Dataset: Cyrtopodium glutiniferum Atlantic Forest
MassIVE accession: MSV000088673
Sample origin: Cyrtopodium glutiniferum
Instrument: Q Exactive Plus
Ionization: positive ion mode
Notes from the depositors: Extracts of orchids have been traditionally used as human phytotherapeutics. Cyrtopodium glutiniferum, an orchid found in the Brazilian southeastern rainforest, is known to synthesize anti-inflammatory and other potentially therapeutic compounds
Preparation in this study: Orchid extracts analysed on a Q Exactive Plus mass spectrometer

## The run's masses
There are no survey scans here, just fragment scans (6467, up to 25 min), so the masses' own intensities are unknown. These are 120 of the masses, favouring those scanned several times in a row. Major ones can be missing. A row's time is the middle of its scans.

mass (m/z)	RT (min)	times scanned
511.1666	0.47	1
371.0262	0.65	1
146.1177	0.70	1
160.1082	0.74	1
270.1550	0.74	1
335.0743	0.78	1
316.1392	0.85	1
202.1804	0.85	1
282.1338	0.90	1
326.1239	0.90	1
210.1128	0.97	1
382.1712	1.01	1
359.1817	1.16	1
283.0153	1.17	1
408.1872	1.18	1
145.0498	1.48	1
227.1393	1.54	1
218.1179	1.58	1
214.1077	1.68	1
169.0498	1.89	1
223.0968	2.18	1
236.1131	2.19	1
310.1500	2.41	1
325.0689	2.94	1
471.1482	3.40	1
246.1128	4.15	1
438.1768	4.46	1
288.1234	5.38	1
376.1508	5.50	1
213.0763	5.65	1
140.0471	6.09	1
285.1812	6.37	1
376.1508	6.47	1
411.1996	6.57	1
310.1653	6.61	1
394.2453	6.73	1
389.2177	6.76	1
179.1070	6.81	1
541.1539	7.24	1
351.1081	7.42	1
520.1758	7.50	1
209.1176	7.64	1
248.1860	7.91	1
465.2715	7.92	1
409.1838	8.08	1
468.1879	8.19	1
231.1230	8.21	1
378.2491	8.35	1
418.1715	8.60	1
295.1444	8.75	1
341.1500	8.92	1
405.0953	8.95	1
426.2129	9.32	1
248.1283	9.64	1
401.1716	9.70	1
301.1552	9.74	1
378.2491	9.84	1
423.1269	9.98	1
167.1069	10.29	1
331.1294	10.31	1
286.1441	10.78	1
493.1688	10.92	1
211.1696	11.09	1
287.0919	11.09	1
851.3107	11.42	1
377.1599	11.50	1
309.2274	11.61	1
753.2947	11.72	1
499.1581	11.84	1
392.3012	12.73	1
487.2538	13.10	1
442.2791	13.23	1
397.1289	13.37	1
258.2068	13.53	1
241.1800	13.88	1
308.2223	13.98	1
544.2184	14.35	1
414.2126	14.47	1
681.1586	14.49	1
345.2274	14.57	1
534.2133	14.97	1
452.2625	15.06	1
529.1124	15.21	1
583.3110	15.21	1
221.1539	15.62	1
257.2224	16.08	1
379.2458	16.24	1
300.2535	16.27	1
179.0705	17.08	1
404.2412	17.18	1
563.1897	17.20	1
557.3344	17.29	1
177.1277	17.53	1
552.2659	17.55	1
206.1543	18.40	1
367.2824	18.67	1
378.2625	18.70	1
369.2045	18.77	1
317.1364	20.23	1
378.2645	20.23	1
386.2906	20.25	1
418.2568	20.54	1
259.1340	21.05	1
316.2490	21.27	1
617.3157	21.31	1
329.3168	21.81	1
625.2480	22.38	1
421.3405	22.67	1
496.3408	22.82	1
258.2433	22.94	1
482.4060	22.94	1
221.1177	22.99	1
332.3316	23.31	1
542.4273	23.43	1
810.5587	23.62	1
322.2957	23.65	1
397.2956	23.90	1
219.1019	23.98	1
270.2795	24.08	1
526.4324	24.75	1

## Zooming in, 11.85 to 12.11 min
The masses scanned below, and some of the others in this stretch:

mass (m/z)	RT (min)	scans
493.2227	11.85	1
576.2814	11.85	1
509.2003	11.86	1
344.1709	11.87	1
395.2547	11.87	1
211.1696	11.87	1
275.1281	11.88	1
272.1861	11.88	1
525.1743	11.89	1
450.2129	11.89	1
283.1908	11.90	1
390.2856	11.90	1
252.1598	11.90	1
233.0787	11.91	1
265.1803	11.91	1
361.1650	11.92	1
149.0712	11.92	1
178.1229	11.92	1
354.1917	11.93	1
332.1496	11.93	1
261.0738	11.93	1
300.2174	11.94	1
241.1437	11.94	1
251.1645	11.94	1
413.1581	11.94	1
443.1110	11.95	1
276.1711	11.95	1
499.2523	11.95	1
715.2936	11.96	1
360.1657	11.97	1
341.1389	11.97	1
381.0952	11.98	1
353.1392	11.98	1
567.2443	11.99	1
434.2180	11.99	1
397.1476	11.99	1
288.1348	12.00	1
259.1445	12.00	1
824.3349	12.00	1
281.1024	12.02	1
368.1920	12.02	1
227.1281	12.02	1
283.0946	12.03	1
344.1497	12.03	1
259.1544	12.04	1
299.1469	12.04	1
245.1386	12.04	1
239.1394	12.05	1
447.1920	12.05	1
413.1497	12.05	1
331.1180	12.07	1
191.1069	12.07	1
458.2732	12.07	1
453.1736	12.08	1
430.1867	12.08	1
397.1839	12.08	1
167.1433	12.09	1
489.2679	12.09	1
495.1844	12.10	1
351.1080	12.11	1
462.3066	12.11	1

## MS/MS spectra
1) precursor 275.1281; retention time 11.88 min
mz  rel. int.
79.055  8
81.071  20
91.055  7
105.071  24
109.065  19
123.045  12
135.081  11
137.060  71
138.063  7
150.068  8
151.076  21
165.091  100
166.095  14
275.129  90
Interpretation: Ion formula C16H19O4+; adduct and structure open. (p = 1.00). Likely class: Stilbenes.
Peak formulas, by exact mass:
- m/z 79.055 C6H7+
- m/z 81.071 C6H9+
- m/z 91.055 C7H7+
- m/z 105.071 C8H9+
- m/z 109.065 C7H9O+
- m/z 123.045 C7H7O2+
- m/z 135.081 C9H11O+
- m/z 137.060 C8H9O2+
- m/z 151.076 C9H11O2+
- m/z 165.091 C10H13O2+
- m/z 275.129 C16H19O4+ (precursor)

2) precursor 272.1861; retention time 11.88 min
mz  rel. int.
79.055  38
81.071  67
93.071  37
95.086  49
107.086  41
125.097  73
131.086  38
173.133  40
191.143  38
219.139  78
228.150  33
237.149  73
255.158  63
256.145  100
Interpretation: C14H26NO4+; most likely C14H22O4 as [M+NH4]+. No structure assigned. (p = 0.99).
Peak formulas, by exact mass:
- m/z 79.055 C6H7+
- m/z 81.071 C6H9+
- m/z 93.071 C7H9+
- m/z 95.086 C7H11+
- m/z 107.086 C8H11+
- m/z 125.097 C8H13O+
- m/z 131.086 C10H11+
- m/z 173.133 C13H17+
- m/z 191.143 C13H19O+
- m/z 219.139 C14H19O2+ (loss of 2 H2O + NH3)

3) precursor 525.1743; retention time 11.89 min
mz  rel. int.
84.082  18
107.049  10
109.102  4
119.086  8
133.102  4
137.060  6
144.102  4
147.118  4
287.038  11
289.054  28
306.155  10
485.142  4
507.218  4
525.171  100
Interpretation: Low-mass fragments fit 147.118 C11H15+, 144.102 C7H14NO2+, 137.060 C8H9O2+, 133.102 C10H13+, 119.086 C9H11+, 109.102 C8H13+, 107.049 C7H7O+, 84.082 C5H10N+. Commonly read as 84.082 (lysine or pipecolate immonium), though other structures fit. No confident formula. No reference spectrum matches.

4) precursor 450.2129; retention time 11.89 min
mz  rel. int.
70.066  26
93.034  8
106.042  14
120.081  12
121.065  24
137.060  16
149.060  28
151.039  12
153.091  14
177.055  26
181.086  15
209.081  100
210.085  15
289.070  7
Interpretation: Best ion formula, uncertain: C23H32NO8+. (p = 0.90).
Peak formulas, by exact mass:
- m/z 93.034 C6H5O+
- m/z 106.042 C7H6O+•
- m/z 121.065 C8H9O+
- m/z 137.060 C8H9O2+
- m/z 149.060 C9H9O2+
- m/z 151.039 C8H7O3+
- m/z 153.091 C9H13O2+
- m/z 177.055 C10H9O3+
- m/z 181.086 C10H13O3+
- m/z 209.081 C11H13O4+

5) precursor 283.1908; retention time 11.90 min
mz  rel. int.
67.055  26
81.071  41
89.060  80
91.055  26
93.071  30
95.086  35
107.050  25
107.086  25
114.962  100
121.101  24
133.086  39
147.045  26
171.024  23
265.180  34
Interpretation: C16H27O4+; most likely C16H26O4 as [M+H]+. No structure assigned. (p = 0.87).
Peak formulas, by exact mass:
- m/z 67.055 C5H7+
- m/z 81.071 C6H9+
- m/z 91.055 C7H7+
- m/z 93.071 C7H9+
- m/z 95.086 C7H11+
- m/z 107.050 C7H7O+
- m/z 107.086 C8H11+
- m/z 121.101 C9H13+
- m/z 147.045 C9H7O2+

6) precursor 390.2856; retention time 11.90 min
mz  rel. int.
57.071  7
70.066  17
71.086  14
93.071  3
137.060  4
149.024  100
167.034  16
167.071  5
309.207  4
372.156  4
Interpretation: Best ion formula, uncertain: C20H40NO6+. This spectrum alone may not be enough to confirm it. (p = 0.67).
Peak formulas, by exact mass:
- m/z 57.071 C4H9+
- m/z 71.086 C5H11+
- m/z 137.060 C8H9O2+
- m/z 149.024 C8H5O3+
- m/z 167.034 C8H7O4+
- m/z 167.071 C9H11O3+

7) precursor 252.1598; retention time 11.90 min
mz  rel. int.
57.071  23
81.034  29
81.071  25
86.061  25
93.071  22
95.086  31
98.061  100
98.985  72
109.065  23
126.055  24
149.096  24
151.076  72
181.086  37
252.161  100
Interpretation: Ion formula C14H22NO3+; adduct and structure open. (p = 0.94).
Peak formulas, by exact mass:
- m/z 57.071 C4H9+
- m/z 81.034 C5H5O+
- m/z 81.071 C6H9+
- m/z 86.061 C4H8NO+
- m/z 93.071 C7H9+
- m/z 95.086 C7H11+
- m/z 98.061 C5H8NO+
- m/z 109.065 C7H9O+
- m/z 126.055 C6H8NO2+
- m/z 149.096 C10H13O+
- m/z 151.076 C9H11O2+
- m/z 181.086 C10H13O3+ (loss of C4H9N)
- m/z 252.161 C14H22NO3+ (precursor)

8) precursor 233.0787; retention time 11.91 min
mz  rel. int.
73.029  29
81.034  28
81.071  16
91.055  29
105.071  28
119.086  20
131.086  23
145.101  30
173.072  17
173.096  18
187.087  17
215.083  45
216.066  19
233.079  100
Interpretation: Ion formula C11H14NaO4+; adduct and structure open. Another ion of the same compound would help confirm this.

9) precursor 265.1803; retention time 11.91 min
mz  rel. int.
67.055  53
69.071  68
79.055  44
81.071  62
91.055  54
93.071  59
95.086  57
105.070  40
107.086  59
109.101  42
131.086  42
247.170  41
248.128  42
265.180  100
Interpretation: Ion formula C16H25O3+; adduct and structure open. (p = 1.00).
Peak formulas, by exact mass:
- m/z 67.055 C5H7+
- m/z 69.071 C5H9+
- m/z 79.055 C6H7+
- m/z 81.071 C6H9+
- m/z 91.055 C7H7+
- m/z 93.071 C7H9+
- m/z 95.086 C7H11+
- m/z 105.070 C8H9+
- m/z 107.086 C8H11+
- m/z 109.101 C8H13+
- m/z 131.086 C10H11+
- m/z 247.170 C16H23O2+ (loss of H2O)
- m/z 265.180 C16H25O3+ (precursor)

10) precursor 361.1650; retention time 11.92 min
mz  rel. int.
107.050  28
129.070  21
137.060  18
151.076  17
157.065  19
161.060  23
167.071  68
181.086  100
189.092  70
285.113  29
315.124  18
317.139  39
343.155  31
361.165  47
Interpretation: Ion formula C20H25O6+; adduct and structure open. (p = 1.00).
Peak formulas, by exact mass:
- m/z 107.050 C7H7O+
- m/z 129.070 C10H9+
- m/z 137.060 C8H9O2+
- m/z 151.076 C9H11O2+
- m/z 157.065 C11H9O+
- m/z 161.060 C10H9O2+
- m/z 167.071 C9H11O3+
- m/z 181.086 C10H13O3+
- m/z 189.092 C12H13O2+
- m/z 285.113 C17H17O4+ (loss of C3H8O2)
- m/z 315.124 C18H19O5+ (loss of C2H6O)
- m/z 317.139 C18H21O5+ (loss of C2H4O)
- m/z 343.155 C20H23O5+ (loss of H2O)
- m/z 361.165 C20H25O6+ (precursor)

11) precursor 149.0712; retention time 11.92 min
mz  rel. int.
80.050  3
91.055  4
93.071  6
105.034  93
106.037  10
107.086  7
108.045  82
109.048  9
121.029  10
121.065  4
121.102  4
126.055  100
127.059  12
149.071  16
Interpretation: Best ion formula, uncertain: C8H9N2O+. (p = 0.73).
Peak formulas, by exact mass:
- m/z 93.071 C7H9+ (loss of CN2O)
- m/z 105.034 C7H5O+ (loss of CH4N2)
- m/z 108.045 C6H6NO+ (loss of C2H3N)
- m/z 149.071 C8H9N2O+ (precursor)

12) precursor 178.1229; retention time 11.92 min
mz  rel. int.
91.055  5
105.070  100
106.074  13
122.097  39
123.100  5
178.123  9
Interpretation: [M+H]+ of C11H15NO, probably N-Phenethylpropionamide, CCC(=O)NCCc1ccccc1. (p = 0.75). Likely class: Benzene and substituted derivatives.
Structure candidates for C11H15NO [M+H]+, most likely first:
- N-Phenethylpropionamide, CCC(=O)NCCc1ccccc1, p=75%
- none of these, p=25%
Peak formulas, by exact mass:
- m/z 91.055 C7H7+ benzyl/tropylium
- m/z 105.070 C8H9+ (loss of C3H7NO)
- m/z 122.097 C8H12N+ (loss of C3H4O)
- m/z 178.123 C11H16NO+ (precursor)

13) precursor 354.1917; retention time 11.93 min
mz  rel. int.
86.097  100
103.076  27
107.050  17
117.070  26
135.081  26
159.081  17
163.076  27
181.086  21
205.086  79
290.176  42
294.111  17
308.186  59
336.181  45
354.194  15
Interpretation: C18H28NO6+; most likely C18H27NO6 as [M+H]+. No structure assigned. (p = 0.91). Likely class: Carboxylic acids and derivatives.
Structure candidates for C18H27NO6 [M+H]+, most likely first:
- CCC(C)C(NC(=O)CC1CCC(=O)C1CC=CCC(=O)O)C(=O)O, p=47%
- none of these, p=53%
Peak formulas, by exact mass:
- m/z 86.097 C5H12N+
- m/z 103.076 C5H11O2+
- m/z 107.050 C7H7O+
- m/z 117.070 C9H9+
- m/z 135.081 C9H11O+
- m/z 159.081 C11H11O+
- m/z 163.076 C10H11O2+
- m/z 181.086 C10H13O3+
- m/z 205.086 C12H13O3+
- m/z 290.176 C17H24NO3+ (loss of CH2O2 + H2O)
- m/z 294.111 C15H18O6+•
- m/z 308.186 C17H26NO4+ (loss of CH2O2)
- m/z 354.194 C18H28NO6+ (precursor)

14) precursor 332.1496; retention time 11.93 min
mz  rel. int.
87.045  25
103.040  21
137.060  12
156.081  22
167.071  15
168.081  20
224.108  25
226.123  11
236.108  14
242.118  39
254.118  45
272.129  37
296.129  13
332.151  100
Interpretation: C18H22NO5+; most likely C18H21NO5 as [M+H]+. No structure assigned. (p = 0.89).
Peak formulas, by exact mass:
- m/z 87.045 C4H7O2+
- m/z 103.040 C4H7O3+
- m/z 137.060 C8H9O2+
- m/z 156.081 C11H10N+
- m/z 167.071 C9H11O3+
- m/z 168.081 C12H10N+
- m/z 224.108 C15H14NO+
- m/z 226.123 C15H16NO+
- m/z 236.108 C16H14NO+
- m/z 242.118 C15H16NO2+ (loss of C3H6O3)
- m/z 254.118 C16H16NO2+ (loss of C2H6O3)
- m/z 272.129 C16H18NO3+ (loss of C2H4O2)
- m/z 296.129 C18H18NO3+ (loss of 2 H2O)
- m/z 332.151 C18H22NO5+ (precursor)

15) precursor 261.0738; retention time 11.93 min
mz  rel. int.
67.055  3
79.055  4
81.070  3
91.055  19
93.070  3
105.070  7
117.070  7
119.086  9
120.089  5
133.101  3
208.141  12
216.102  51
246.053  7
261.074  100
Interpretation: Best ion formula, uncertain: C12H14NaO5+. This scan alone may not settle the call.

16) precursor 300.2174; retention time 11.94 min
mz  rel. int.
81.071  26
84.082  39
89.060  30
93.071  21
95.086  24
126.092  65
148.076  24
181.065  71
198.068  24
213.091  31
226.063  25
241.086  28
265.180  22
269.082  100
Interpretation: Best ion formula, uncertain: C16H30NO4+. (p = 0.59).
Peak formulas, by exact mass:
- m/z 81.071 C6H9+
- m/z 93.071 C7H9+
- m/z 95.086 C7H11+

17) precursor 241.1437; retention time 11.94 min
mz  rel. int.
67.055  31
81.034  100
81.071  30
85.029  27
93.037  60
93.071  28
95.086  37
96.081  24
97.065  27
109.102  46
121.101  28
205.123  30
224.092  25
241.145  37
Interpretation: C13H21O4+; most likely C13H20O4 as [M+H]+. No structure assigned. (p = 0.84).
Peak formulas, by exact mass:
- m/z 67.055 C5H7+
- m/z 81.034 C5H5O+
- m/z 81.071 C6H9+
- m/z 85.029 C4H5O2+
- m/z 93.071 C7H9+
- m/z 95.086 C7H11+
- m/z 97.065 C6H9O+
- m/z 109.102 C8H13+
- m/z 121.101 C9H13+
- m/z 205.123 C13H17O2+ (loss of 2 H2O)
- m/z 241.145 C13H21O4+ (precursor)

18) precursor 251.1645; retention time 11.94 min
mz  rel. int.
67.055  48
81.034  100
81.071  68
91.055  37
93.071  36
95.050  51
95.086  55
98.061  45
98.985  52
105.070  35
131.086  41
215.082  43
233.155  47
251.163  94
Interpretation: Losses from the precursor: H2O to 233.155. Low-mass fragments fit 131.086 C10H11+, 105.070 C8H9+, 95.086 C7H11+, 95.050 C6H7O+, 93.071 C7H9+, 91.055 C7H7+, 81.071 C6H9+, 81.034 C5H5O+. Commonly read as 91.055 (benzyl or tropylium), though other structures fit. No confident formula. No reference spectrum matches.

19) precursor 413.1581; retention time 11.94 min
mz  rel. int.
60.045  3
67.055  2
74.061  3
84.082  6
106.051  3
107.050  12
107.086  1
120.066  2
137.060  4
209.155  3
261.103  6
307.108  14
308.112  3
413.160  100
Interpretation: Low-mass fragments fit 120.066 C4H10NO3+, 107.086 C8H11+, 107.050 C7H7O+, 106.051 C3H8NO3+, 84.082 C5H10N+, 74.061 C3H8NO+, 67.055 C5H7+. Commonly read as 84.082 (lysine or pipecolate immonium), though other structures fit. No confident formula. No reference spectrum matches.

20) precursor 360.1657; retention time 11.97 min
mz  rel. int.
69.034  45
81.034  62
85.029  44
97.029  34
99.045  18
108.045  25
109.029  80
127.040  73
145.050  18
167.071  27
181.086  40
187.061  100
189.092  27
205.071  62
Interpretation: Ion formula C16H26NO8+; adduct and structure open. (p = 1.00).
Peak formulas, by exact mass:
- m/z 69.034 C4H5O+
- m/z 81.034 C5H5O+
- m/z 85.029 C4H5O2+
- m/z 97.029 C5H5O2+
- m/z 99.045 C5H7O2+
- m/z 109.029 C6H5O2+
- m/z 127.040 C6H7O3+
- m/z 145.050 C6H9O4+
- m/z 167.071 C9H11O3+
- m/z 181.086 C10H13O3+
- m/z 187.061 C8H11O5+
- m/z 189.092 C12H13O2+
- m/z 205.071 C8H13O6+

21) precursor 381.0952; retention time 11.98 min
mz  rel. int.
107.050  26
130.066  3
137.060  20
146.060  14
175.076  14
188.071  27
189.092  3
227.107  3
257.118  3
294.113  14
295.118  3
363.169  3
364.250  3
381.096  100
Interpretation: C16H22KO8+; most likely C16H22O8 as [M+K]+. No structure assigned. Another ion of the same compound would help confirm this. (p = 0.88).
Peak formulas, by exact mass:
- m/z 107.050 C7H7O+
- m/z 137.060 C8H9O2+
- m/z 175.076 C11H11O2+
- m/z 189.092 C12H13O2+
- m/z 227.107 C15H15O2+
- m/z 381.096 C16H22KO8+ (precursor)

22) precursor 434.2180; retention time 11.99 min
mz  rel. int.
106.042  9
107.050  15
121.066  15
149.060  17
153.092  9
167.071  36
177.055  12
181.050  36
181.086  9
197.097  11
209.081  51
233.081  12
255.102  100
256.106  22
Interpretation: C23H32NO7+; most likely C23H28O7 as [M+NH4]+. No structure assigned. (p = 0.81).
Peak formulas, by exact mass:
- m/z 107.050 C7H7O+
- m/z 121.066 C8H9O+
- m/z 149.060 C9H9O2+
- m/z 153.092 C9H13O2+
- m/z 167.071 C9H11O3+
- m/z 177.055 C10H9O3+
- m/z 181.050 C9H9O4+
- m/z 181.086 C10H13O3+
- m/z 197.097 C14H13O+
- m/z 209.081 C11H13O4+
- m/z 233.081 C13H13O4+
- m/z 255.102 C16H15O3+

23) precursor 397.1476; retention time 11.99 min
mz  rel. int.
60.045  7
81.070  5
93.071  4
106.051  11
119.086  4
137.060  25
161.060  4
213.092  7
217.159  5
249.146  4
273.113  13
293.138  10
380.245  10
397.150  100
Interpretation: Low-mass fragments fit 119.086 C9H11+, 106.051 C3H8NO3+, 93.071 C7H9+, 81.070 C6H9+. No confident formula. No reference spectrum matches.

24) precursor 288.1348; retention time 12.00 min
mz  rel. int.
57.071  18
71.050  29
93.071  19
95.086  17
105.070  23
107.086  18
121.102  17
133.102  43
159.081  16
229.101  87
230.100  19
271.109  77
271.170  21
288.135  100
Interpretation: Losses from the precursor: NH3 to 271.109. Low-mass fragments fit 159.081 C11H11O+, 133.102 C10H13+, 121.102 C9H13+, 107.086 C8H11+, 105.070 C8H9+, 95.086 C7H11+, 93.071 C7H9+, 71.050 C4H7O+. No confident formula. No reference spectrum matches.

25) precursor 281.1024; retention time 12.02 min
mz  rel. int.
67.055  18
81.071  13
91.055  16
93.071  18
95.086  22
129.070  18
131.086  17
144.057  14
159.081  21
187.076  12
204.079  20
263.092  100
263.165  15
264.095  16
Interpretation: C14H17O6+; most likely C14H16O6 as [M+H]+. No structure assigned. (p = 0.88).
Structure candidates for C14H16O6 [M+H]+, most likely first:
- Zhepeiresinol, COc1cc(C2OCC3C(=O)OCC32)cc(OC)c1O, p=7%
- CC12OC3(C)C4C(=O)OC1C1(C)OC4(C)C3C(=O)OC21, p=4%
- none of these, p=89%
Peak formulas, by exact mass:
- m/z 67.055 C5H7+
- m/z 81.071 C6H9+
- m/z 91.055 C7H7+
- m/z 93.071 C7H9+
- m/z 95.086 C7H11+
- m/z 129.070 C10H9+
- m/z 131.086 C10H11+
- m/z 144.057 C10H8O+•
- m/z 159.081 C11H11O+
- m/z 187.076 C12H11O2+ (loss of C2H6O4)
- m/z 204.079 C12H12O3+•
- m/z 263.092 C14H15O5+ (loss of H2O)

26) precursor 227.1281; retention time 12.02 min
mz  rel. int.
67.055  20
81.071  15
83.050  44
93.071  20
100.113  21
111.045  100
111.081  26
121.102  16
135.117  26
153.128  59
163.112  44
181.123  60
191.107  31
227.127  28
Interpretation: Ion formula C12H19O4+; adduct and structure open. Possibly formed in the source. (p = 1.00).
Peak formulas, by exact mass:
- m/z 67.055 C5H7+
- m/z 81.071 C6H9+
- m/z 83.050 C5H7O+
- m/z 93.071 C7H9+
- m/z 111.045 C6H7O2+
- m/z 111.081 C7H11O+
- m/z 121.102 C9H13+
- m/z 135.117 C10H15+ (loss of C2H4O4)
- m/z 153.128 C10H17O+ (loss of C2H2O3)
- m/z 163.112 C11H15O+ (loss of CH2O2 + H2O)
- m/z 181.123 C11H17O2+ (loss of CH2O2)
- m/z 191.107 C12H15O2+ (loss of 2 H2O)
- m/z 227.127 C12H19O4+ (precursor)

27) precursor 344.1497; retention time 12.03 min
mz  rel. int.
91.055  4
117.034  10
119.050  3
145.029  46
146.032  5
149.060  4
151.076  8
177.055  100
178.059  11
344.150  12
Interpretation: [M+H]+ of n-feruloyl-3-methoxytyramine (C19H21NO5); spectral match. COc1cc(C=CC(O)=NCCc2ccc(O)c(OC)c2)ccc1O. Compound class: Cinnamic acids and derivatives.
Peak formulas, by exact mass:
- m/z 117.034 C8H5O+
- m/z 119.050 C8H7O+
- m/z 145.029 C9H5O2+
- m/z 149.060 C9H9O2+
- m/z 151.076 C9H11O2+
- m/z 177.055 C10H9O3+
- m/z 344.150 C19H22NO5+ (precursor)

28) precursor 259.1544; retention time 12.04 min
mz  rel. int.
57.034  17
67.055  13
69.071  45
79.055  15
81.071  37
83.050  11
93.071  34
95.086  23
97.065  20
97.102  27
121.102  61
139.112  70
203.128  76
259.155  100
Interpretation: Ion formula C13H23O5+; adduct and structure open. (p = 0.98).
Peak formulas, by exact mass:
- m/z 57.034 C3H5O+
- m/z 67.055 C5H7+
- m/z 69.071 C5H9+
- m/z 79.055 C6H7+
- m/z 81.071 C6H9+
- m/z 83.050 C5H7O+
- m/z 93.071 C7H9+
- m/z 95.086 C7H11+
- m/z 97.065 C6H9O+
- m/z 97.102 C7H13+
- m/z 121.102 C9H13+
- m/z 139.112 C9H15O+
- m/z 203.128 C10H19O4+ (loss of C3H4O)
- m/z 259.155 C13H23O5+ (precursor)

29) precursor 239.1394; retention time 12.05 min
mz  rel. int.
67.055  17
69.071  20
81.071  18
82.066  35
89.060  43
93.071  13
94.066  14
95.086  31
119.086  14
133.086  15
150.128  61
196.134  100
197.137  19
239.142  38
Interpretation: C12H19N2O3+; most likely C12H18N2O3 as [M+H]+. No structure assigned. (p = 0.88).
Peak formulas, by exact mass:
- m/z 67.055 C5H7+
- m/z 69.071 C5H9+
- m/z 81.071 C6H9+
- m/z 82.066 C5H8N+
- m/z 93.071 C7H9+
- m/z 94.066 C6H8N+
- m/z 95.086 C7H11+
- m/z 119.086 C9H11+
- m/z 150.128 C10H16N+ (loss of C2H3NO3)
- m/z 196.134 C11H18NO2+ (loss of HNCO)
- m/z 239.142 C12H19N2O3+ (precursor)

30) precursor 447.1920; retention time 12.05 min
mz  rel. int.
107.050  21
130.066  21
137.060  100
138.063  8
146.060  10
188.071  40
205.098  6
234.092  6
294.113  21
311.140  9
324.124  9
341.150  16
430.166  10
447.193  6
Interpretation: C26H27N2O5+; most likely C26H26N2O5 as [M+H]+. No structure assigned. (p = 1.00).
Peak formulas, by exact mass:
- m/z 107.050 C7H7O+
- m/z 130.066 C9H8N+
- m/z 137.060 C8H9O2+
- m/z 146.060 C9H8NO+
- m/z 188.071 C11H10NO2+
- m/z 205.098 C11H13N2O2+
- m/z 234.092 C16H12NO+
- m/z 294.113 C18H16NO3+
- m/z 311.140 C18H19N2O3+
- m/z 324.124 C19H18NO4+
- m/z 341.150 C19H21N2O4+
- m/z 430.166 C26H24NO5+ (loss of NH3)
- m/z 447.193 C26H27N2O5+ (precursor)

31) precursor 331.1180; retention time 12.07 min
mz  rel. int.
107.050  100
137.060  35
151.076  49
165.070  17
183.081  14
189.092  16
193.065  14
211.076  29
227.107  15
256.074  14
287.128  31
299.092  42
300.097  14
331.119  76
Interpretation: C18H19O6+; most likely C18H18O6 as [M+H]+. No structure assigned. (p = 0.75).
Peak formulas, by exact mass:
- m/z 107.050 C7H7O+
- m/z 137.060 C8H9O2+
- m/z 151.076 C9H11O2+
- m/z 165.070 C13H9+
- m/z 183.081 C13H11O+
- m/z 189.092 C12H13O2+
- m/z 193.065 C14H9O+
- m/z 211.076 C14H11O2+
- m/z 227.107 C15H15O2+
- m/z 256.074 C15H12O4+•
- m/z 287.128 C17H19O4+ (loss of CO2)
- m/z 299.092 C17H15O5+ (loss of CH4O)
- m/z 331.119 C18H19O6+ (precursor)

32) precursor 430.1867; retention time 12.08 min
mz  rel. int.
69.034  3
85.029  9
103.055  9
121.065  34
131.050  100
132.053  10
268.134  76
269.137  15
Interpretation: C23H28NO7+; most likely C23H27NO7 as [M+H]+. No structure assigned. (p = 0.99). Likely class: Organooxygen compounds.
Structure candidates for C23H27NO7 [M+H]+, most likely first:
- O=C(C=Cc1ccccc1)NCCc1ccc(OC2OC(CO)C(O)C(O)C2O)cc1 (in silico), p=19%
- none of these, p=81%
Peak formulas, by exact mass:
- m/z 85.029 C4H5O2+
- m/z 103.055 C8H7+
- m/z 121.065 C8H9O+
- m/z 131.050 C9H7O+
- m/z 268.134 C17H18NO2+

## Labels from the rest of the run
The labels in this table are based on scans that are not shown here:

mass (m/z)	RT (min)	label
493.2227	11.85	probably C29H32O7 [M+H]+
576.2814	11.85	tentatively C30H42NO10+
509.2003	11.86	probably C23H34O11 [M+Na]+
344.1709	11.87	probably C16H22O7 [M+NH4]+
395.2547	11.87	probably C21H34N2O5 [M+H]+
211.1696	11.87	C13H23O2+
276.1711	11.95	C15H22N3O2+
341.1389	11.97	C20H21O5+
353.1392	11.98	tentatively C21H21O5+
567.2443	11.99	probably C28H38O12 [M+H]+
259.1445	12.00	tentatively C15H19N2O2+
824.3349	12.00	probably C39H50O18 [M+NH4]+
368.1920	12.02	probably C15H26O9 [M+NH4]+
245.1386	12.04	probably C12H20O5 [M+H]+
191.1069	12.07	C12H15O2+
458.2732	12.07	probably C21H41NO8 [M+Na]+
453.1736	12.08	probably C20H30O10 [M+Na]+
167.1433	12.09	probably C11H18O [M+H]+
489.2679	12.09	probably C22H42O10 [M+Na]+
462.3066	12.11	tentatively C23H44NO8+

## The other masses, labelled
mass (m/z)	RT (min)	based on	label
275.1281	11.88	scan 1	C16H19O4+
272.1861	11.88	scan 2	probably C14H22O4 [M+NH4]+
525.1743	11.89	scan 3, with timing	probably [M+K]+ of the molecule that gives 509.2003 (C23H34O11)
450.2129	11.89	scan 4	tentatively C23H32NO8+
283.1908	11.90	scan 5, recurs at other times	probably C16H26O4 [M+H]+ (perhaps background, or a peak's tail)
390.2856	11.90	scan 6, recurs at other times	tentatively C20H40NO6+ (perhaps background, or a peak's tail)
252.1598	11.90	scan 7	C14H22NO3+
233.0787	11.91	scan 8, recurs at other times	probably C11H14NaO4+ (perhaps background, or a peak's tail)
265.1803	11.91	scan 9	C16H25O3+
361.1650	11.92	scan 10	C20H25O6+
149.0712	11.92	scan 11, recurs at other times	tentatively C8H9N2O+ (perhaps background, or a peak's tail)
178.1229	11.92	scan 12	likely N-Phenethylpropionamide, C11H15NO [M+H]+
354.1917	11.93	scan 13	probably C18H27NO6 [M+H]+
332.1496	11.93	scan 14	probably C18H21NO5 [M+H]+
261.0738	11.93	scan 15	tentatively C12H14NaO5+
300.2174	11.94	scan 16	tentatively C16H30NO4+
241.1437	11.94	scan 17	probably C13H20O4 [M+H]+
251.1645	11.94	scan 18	unassigned
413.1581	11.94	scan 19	unassigned
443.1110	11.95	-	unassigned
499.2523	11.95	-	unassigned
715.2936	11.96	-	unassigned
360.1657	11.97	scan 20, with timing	probably [M+NH4]+ of the molecule that gives 381.0952 (C16H22O8)
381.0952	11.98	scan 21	probably C16H22O8 [M+K]+
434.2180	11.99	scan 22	probably C23H28O7 [M+NH4]+
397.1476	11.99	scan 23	unassigned
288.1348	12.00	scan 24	unassigned
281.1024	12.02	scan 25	probably C14H16O6 [M+H]+
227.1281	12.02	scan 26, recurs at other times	C12H19O4+ (perhaps background, or a peak's tail)
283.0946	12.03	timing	probably [M+K]+ of the molecule that gives 245.1386 (C12H20O5)
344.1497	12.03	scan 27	putatively n-feruloyl-3-methoxytyramine, C19H21NO5 [M+H]+
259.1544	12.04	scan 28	C13H23O5+
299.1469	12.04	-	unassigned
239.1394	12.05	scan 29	probably C12H18N2O3 [M+H]+
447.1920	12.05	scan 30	probably C26H26N2O5 [M+H]+
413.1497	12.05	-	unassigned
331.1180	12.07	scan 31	probably C18H18O6 [M+H]+
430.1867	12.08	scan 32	probably C23H27NO7 [M+H]+
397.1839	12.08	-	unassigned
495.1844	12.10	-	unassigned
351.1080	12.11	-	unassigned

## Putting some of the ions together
- At 11.86 min, 2 masses probably come from one molecule, C23H34O11: 509.2003 [M+Na]+ and 525.1743 [M+K]+.
- At 11.98 min, 2 masses probably come from one molecule, C16H22O8: 381.0952 [M+K]+ and 360.1657 [M+NH4]+.
- At 12.04 min, 2 masses probably come from one molecule, C12H20O5: 245.1386 [M+H]+ and 283.0946 [M+K]+.